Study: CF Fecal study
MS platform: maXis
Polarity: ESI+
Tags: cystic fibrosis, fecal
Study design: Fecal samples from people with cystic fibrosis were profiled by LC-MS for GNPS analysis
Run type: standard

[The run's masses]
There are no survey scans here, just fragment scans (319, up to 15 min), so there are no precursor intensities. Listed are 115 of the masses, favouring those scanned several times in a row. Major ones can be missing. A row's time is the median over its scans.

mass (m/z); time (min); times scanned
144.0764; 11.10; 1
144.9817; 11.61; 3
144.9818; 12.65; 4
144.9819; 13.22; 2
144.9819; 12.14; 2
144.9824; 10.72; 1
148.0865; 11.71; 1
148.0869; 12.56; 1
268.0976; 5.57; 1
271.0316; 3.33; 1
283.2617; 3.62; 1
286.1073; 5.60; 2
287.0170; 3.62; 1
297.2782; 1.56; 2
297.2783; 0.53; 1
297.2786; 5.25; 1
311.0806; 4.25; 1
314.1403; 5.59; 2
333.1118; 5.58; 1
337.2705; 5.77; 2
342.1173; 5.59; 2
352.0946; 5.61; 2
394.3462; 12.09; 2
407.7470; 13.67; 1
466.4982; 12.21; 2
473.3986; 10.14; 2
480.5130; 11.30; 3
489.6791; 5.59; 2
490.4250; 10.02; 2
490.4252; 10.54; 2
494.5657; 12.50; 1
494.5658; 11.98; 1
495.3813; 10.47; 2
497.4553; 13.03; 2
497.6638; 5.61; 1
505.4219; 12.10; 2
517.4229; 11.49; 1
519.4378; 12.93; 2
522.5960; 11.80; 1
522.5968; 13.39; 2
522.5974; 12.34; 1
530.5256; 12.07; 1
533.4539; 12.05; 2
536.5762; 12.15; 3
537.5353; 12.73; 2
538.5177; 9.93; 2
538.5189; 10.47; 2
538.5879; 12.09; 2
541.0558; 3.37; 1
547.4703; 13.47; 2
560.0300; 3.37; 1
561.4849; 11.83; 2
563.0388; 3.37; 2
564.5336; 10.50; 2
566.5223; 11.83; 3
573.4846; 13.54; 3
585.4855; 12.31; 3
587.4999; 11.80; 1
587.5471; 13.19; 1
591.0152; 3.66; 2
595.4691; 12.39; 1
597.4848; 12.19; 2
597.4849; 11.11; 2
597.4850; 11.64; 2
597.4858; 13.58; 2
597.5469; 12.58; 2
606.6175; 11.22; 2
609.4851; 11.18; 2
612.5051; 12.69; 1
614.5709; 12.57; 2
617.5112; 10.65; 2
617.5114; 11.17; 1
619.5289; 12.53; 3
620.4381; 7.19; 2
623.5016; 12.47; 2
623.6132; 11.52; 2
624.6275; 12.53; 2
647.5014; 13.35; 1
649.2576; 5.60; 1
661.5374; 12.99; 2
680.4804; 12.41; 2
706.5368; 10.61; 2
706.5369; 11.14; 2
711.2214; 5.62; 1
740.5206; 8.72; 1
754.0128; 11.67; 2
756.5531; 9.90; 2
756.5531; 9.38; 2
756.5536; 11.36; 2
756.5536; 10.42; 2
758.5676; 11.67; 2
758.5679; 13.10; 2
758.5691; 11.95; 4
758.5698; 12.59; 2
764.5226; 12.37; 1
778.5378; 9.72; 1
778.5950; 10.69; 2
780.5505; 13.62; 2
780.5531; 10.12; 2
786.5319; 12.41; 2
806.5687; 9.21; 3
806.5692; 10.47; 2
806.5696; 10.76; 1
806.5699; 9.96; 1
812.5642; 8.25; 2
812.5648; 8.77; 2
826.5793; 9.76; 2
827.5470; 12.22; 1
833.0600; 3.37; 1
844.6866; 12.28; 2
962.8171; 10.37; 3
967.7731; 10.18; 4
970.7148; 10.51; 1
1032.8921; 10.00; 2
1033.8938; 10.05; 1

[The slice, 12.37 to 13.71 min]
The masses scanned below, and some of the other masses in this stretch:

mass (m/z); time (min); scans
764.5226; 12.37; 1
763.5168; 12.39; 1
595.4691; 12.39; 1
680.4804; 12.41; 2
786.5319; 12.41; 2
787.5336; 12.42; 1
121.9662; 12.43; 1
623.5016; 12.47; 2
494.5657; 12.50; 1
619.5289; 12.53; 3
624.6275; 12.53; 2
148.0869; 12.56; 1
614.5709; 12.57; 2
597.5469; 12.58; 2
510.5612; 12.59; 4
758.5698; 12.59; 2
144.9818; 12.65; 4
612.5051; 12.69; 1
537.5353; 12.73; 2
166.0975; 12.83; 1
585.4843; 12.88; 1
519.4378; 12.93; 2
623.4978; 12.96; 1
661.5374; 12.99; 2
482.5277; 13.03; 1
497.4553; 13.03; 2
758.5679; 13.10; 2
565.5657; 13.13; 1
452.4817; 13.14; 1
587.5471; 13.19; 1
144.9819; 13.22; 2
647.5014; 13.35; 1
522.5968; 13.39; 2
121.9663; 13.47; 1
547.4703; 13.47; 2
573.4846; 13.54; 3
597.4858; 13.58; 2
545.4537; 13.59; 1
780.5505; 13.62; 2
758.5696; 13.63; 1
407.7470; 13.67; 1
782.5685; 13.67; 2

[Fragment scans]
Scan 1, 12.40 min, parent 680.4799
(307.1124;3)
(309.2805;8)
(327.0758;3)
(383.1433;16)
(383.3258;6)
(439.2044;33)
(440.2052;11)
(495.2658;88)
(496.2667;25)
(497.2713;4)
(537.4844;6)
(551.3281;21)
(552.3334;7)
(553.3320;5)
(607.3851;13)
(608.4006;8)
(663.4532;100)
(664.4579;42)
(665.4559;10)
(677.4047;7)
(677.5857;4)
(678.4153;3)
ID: Likely Tris(2,4-di-tert-butylphenyl)phosphate, CC(C)(C)c1ccc(OP(=O)(Oc2ccc(C(C)(C)C)cc2C(C)(C)C)Oc2ccc(C(C)(C)C)cc2C(C)(C)C)c(C(C)(C)C)c1 (C42H63O4P, [M+NH4]+). Confidence 0.83.
Candidates for C42H63O4P [M+NH4]+, with the chance of each:
- Tris(2,4-di-tert-butylphenyl)phosphate, CC(C)(C)c1ccc(OP(=O)(Oc2ccc(C(C)(C)C)cc2C(C)(C)C)Oc2ccc(C(C)(C)C)cc2C(C)(C)C)c(C(C)(C)C)c1, p=0.83
- something else, p=0.17
Peak formulas, by exact mass:
- 439.2044 C26H32O4P+
- 495.2658 C30H40O4P+
- 551.3281 C34H48O4P+
- 663.4532 C42H64O4P+ (NH3 lost)

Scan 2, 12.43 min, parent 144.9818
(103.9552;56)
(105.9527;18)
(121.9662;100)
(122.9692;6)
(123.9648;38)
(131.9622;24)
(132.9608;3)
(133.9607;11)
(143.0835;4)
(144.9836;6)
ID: Reads as inorganic or metal-containing ion. Confidence 0.80.

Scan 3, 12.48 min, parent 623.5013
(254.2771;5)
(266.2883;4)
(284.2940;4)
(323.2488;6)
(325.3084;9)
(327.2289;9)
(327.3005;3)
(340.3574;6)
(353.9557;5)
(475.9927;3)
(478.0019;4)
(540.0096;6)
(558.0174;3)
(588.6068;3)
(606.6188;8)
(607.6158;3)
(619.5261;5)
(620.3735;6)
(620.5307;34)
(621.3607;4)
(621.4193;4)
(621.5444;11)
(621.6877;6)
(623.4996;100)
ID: Ion formula probably C39H68NaO4+. This ion alone may not settle the call.

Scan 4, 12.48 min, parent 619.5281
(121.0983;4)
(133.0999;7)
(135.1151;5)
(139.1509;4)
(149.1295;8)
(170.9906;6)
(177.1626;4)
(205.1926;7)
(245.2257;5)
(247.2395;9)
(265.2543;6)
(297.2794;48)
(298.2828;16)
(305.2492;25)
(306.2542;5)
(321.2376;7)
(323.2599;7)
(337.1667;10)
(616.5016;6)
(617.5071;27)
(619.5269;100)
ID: Ion formula probably C39H71O5+. A better scan would help confirm this.

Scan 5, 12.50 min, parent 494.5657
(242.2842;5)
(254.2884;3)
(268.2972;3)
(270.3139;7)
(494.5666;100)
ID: The ion is C34H72N+. Confidence 0.99. Class: Organonitrogen compounds.
Peak formulas, by exact mass:
- 242.2842 C16H36N+
- 270.3139 C18H40N+
- 494.5666 precursor

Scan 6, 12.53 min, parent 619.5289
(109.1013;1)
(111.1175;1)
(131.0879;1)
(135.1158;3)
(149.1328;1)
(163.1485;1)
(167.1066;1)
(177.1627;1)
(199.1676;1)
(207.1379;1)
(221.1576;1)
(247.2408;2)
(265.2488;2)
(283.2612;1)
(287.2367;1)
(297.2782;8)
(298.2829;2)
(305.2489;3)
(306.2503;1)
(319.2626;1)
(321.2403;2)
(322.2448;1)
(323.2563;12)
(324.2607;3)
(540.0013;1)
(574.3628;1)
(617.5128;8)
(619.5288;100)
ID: C37H72NaO5+; most likely C37H72O5 as [M+Na]+. No structure assigned. Confidence 0.85. Class: Fatty Acyls. This ion alone may not settle the call.
Peak formulas, by exact mass:
- 109.1013 C8H13+
- 111.1175 C8H15+
- 135.1158 C10H15+
- 149.1328 C11H17+
- 163.1485 C12H19+
- 167.1066 C10H15O2+
- 177.1627 C13H21+
- 207.1379 C13H19O2+
- 265.2488 C16H34NaO+
- 283.2612 C18H35O2+
- 287.2367 C20H31O+
- 297.2782 C19H37O2+
- 305.2489 C20H33O2+
- 319.2626 C21H35O2+
- 619.5288 precursor

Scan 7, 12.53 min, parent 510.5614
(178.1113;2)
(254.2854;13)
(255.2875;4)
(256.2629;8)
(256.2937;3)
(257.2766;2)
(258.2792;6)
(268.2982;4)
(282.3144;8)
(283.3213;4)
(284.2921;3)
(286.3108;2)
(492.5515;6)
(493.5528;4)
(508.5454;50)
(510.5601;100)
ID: The ion is C34H72NO+.

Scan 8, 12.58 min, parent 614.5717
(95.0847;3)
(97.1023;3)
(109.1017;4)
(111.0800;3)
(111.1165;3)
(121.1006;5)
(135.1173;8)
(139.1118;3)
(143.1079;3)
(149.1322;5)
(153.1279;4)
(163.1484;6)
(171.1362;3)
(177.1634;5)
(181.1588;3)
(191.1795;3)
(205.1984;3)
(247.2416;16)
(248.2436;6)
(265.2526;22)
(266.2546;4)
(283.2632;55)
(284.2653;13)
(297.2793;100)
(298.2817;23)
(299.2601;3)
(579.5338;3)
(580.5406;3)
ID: Appears at about the same time as scan 6, and together they fit one molecule, C37H72O5, as [M+Na]+ there and [M+NH4]+ here. Tentatively (18-methoxy-18-oxooctadecan-7-yl) 12-hydroxyoctadecanoate, CCCCCCC(O)CCCCCCCCCCC(=O)OC(CCCCCC)CCCCCCCCCCC(=O)OC or a related isomer (C37H72O5, [M+NH4]+). Confidence 0.52. Class: Fatty Acyls.
Candidates for C37H72O5 [M+NH4]+, with the chance of each:
- (18-methoxy-18-oxooctadecan-7-yl) 12-hydroxyoctadecanoate, CCCCCCC(O)CCCCCCCCCCC(=O)OC(CCCCCC)CCCCCCCCCCC(=O)OC, p=0.18
- something else, p=0.82
Peak formulas, by exact mass:
- 121.1006 C9H13+
- 135.1173 C10H15+
- 149.1322 C11H17+
- 153.1279 C10H17O+
- 163.1484 C12H19+
- 177.1634 C13H21+
- 247.2416 C18H31+
- 265.2526 C18H33O+
- 283.2632 C18H35O2+
- 297.2793 C19H37O2+

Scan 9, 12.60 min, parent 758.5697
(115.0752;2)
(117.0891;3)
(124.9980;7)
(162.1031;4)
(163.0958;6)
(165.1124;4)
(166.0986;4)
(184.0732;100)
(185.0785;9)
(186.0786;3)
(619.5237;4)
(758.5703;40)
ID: Lipid: PC 34:2 (C42H80NO8P, [M+H]+). Sum composition; the individual chains are not resolved.
Peak formulas, by exact mass:
- 163.0958 C7H15O4+
- 184.0732 C5H15NO4P+
- 758.5703 precursor

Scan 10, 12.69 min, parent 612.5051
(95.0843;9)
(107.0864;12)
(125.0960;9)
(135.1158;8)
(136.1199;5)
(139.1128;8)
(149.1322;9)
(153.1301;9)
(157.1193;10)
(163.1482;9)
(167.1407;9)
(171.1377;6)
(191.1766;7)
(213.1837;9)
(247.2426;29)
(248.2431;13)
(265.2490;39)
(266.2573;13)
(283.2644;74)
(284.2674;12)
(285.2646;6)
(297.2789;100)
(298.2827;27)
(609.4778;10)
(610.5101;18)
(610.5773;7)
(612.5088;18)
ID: Fragments with one fitting formula: 163.1482 C12H19+, 149.1322 C11H17+, 107.0864 C8H11+.

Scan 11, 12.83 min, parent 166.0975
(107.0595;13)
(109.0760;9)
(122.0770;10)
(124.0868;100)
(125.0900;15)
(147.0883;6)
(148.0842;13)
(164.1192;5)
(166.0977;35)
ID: C8H12N3O+; most likely C8H11N3O as [M+H]+. No structure assigned. Confidence 0.97.
Peak formulas, by exact mass:
- 107.0595 C6H7N2+ (C2H5NO lost)
- 109.0760 C6H9N2+ (C2H3NO lost)
- 124.0868 C6H10N3+ (C2H2O lost)
- 166.0977 precursor

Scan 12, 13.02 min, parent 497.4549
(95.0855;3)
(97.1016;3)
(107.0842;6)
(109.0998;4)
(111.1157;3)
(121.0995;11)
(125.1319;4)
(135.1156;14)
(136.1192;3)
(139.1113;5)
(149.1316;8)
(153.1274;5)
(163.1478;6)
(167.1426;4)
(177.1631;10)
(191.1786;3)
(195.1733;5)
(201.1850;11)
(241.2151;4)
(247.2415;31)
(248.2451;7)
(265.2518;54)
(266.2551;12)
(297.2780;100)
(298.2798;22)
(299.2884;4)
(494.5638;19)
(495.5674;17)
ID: The ion is C31H61O4+. Confidence 0.94. Class: Fatty Acyls.
Peak formulas, by exact mass:
- 139.1113 C9H15O+
- 149.1316 C11H17+
- 153.1274 C10H17O+
- 163.1478 C12H19+
- 177.1631 C13H21+
- 195.1733 C13H23O+
- 201.1850 C12H25O2+
- 247.2415 C18H31+
- 265.2518 C18H33O+
- 297.2780 C19H37O2+

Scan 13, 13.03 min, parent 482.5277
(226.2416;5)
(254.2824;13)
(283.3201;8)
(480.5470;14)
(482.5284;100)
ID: Ion formula probably C32H68NO+. A better scan would help confirm this.

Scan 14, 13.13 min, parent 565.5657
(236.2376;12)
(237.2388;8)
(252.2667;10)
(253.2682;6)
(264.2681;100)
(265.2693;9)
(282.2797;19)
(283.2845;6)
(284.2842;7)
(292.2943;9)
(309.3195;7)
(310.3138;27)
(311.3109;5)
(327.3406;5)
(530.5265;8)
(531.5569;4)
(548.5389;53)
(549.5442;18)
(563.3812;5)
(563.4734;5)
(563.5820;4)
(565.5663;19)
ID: Tentatively N-[2-(hexadecanoylamino)ethyl]octadecanamide, CCCCCCCCCCCCCCCCCC(=O)NCCNC(=O)CCCCCCCCCCCCCCC or a related isomer (C36H72N2O2, [M+H]+). A better scan would help confirm this. Confidence 0.68.
Peak formulas, by exact mass:
- 236.2376 C16H30N+
- 252.2667 C17H34N+
- 264.2681 C18H34N+
- 282.2797 C18H36NO+
- 530.5265 C36H68NO+ (H2O + NH3 lost)
- 548.5389 C36H70NO2+ (NH3 lost)
- 565.5663 precursor

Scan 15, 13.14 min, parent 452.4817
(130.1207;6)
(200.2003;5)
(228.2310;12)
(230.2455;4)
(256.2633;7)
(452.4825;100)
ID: C30H62NO+; most likely C30H61NO as [M+H]+. No structure assigned. Confidence 0.76.
Candidates for C30H61NO [M+H]+, with the chance of each:
- N-octadecyldodecanamide, CCCCCCCCCCCCCCCCCCNC(=O)CCCCCCCCCCC, p=0.14
- N-hexadecyltetradecanamide, CCCCCCCCCCCCCCCCNC(=O)CCCCCCCCCCCCC, p=0.12
- something else, p=0.74
Peak formulas, by exact mass:
- 200.2003 C12H26NO+
- 228.2310 C14H30NO+
- 256.2633 C16H34NO+
- 452.4825 precursor

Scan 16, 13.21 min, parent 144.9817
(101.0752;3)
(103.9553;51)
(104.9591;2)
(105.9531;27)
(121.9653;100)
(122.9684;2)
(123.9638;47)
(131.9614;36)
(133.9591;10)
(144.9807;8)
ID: Reads as inorganic or metal-containing ion. Confidence 0.80.

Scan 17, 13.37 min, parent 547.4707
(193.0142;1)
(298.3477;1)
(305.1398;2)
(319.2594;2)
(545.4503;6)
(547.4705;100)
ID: Ion formula probably C33H64NaO4+. This ion alone may not settle the call.

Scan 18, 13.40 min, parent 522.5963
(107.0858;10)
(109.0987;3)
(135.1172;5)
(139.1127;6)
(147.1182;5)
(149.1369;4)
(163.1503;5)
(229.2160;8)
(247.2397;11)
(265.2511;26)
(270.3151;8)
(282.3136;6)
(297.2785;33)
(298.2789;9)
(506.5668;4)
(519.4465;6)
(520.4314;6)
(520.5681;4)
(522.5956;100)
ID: Ion formula probably C36H76N+. A better scan would help confirm this.

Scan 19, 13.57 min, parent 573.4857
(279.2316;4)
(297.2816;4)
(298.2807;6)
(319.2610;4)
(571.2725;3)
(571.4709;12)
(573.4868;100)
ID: Ion formula probably C35H66NaO4+. This ion alone may not settle the call.

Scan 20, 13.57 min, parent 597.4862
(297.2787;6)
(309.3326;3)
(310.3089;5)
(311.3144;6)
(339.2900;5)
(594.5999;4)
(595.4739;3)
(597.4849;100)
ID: The ion is C37H66NaO4+. This ion alone may not settle the call.

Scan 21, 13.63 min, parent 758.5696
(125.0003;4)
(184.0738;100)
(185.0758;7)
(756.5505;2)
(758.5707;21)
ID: Lipid PC 34:2 (C42H80NO8P, [M+H]+); chains and positions are not fixed. Confidence 0.97.
Peak formulas, by exact mass:
- 184.0738 C5H15NO4P+
- 758.5707 precursor

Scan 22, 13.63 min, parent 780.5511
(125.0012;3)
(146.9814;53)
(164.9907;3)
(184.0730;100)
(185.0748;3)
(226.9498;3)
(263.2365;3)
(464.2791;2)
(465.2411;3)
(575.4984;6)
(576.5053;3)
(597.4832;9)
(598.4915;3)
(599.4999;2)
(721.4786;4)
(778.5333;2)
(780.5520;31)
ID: Appears at about the same time as scan 21, and together they fit one molecule, C42H80NO8P, as [M+H]+ there and [M+Na]+ here. The ion is then C42H80NNaO8P+.
Peak formulas, by exact mass:
- 146.9814 C2H5NaO4P+
- 575.4984 C35H68NaO4+
- 780.5520 precursor

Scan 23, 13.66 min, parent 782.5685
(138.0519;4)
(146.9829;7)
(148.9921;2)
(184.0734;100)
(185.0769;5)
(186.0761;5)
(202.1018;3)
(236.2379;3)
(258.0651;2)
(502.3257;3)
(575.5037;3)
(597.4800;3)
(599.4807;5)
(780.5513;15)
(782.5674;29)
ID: Ion formula probably C44H81NO8P+. Confidence 0.70. Class: Glycerophospholipids.
Peak formulas, by exact mass:
- 184.0734 C5H15NO4P+
- 782.5674 precursor

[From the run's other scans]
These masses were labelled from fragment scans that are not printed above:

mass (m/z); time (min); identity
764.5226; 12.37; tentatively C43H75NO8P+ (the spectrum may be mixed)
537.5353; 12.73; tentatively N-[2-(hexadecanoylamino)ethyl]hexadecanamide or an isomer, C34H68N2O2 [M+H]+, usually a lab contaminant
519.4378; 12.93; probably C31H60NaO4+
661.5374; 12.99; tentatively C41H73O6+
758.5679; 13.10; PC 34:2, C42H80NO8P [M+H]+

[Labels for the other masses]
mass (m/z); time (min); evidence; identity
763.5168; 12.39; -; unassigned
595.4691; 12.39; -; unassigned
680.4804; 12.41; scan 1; likely Tris(2,4-di-tert-butylphenyl)phosphate, C42H63O4P [M+NH4]+, usually a lab contaminant
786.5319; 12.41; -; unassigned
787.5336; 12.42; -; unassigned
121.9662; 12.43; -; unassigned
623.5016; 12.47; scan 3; tentatively C39H68NaO4+
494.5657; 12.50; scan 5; C34H72N+
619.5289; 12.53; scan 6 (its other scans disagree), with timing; probably [M+Na]+ of the molecule that gives 614.5709 (C37H72O5)
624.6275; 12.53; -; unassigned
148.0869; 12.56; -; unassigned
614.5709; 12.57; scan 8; tentatively (18-methoxy-18-oxooctadecan-7-yl) 12-hydroxyoctadecanoate or an isomer, C37H72O5 [M+NH4]+
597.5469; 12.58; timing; probably [M+H]+ of the molecule that gives 614.5709 (C37H72O5)
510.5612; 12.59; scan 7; probably C34H72NO+
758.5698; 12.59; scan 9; PC 34:2, C42H80NO8P [M+H]+
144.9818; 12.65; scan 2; probably an inorganic or metal-containing ion
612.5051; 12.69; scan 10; unassigned
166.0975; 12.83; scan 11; probably C8H11N3O [M+H]+
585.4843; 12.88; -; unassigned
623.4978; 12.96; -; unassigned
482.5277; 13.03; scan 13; tentatively C32H68NO+
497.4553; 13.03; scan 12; C31H61O4+
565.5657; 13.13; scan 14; tentatively N-[2-(hexadecanoylamino)ethyl]octadecanamide or an isomer, C36H72N2O2 [M+H]+, usually a lab contaminant
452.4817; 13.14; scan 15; probably C30H61NO [M+H]+
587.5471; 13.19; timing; probably [M+Na]+ of the molecule that gives 565.5657 (tentatively N-[2-(hexadecanoylamino)ethyl]octadecanamide or an isomer), usually a lab contaminant
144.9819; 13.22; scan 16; probably an inorganic or metal-containing ion
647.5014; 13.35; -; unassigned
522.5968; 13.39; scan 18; tentatively C36H76N+
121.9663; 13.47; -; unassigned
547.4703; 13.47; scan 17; tentatively C33H64NaO4+
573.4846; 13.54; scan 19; tentatively C35H66NaO4+
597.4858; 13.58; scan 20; probably C37H66NaO4+
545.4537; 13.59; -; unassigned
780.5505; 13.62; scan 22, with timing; probably [M+Na]+ of the molecule that gives 758.5696 (PC 34:2)
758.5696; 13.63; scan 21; PC 34:2, C42H80NO8P [M+H]+
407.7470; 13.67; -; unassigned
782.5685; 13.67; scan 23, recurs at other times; tentatively C44H81NO8P+ (perhaps background, or a peak's tail)

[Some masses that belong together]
- At 12.57 min, 3 masses probably come from one molecule, tentatively (18-methoxy-18-oxooctadecan-7-yl) 12-hydroxyoctadecanoate or an isomer (C37H72O5): 614.5709 [M+NH4]+, 597.5469 [M+H]+ and 619.5289 [M+Na]+.
- At 13.13 min, 2 masses probably come from one molecule, tentatively N-[2-(hexadecanoylamino)ethyl]octadecanamide or an isomer (C36H72N2O2), usually a lab contaminant: 565.5657 [M+H]+ and 587.5471 [M+Na]+.
- At 13.63 min, 2 masses probably come from one molecule, PC 34:2 (C42H80NO8P): 758.5696 [M+H]+ and 780.5505 [M+Na]+.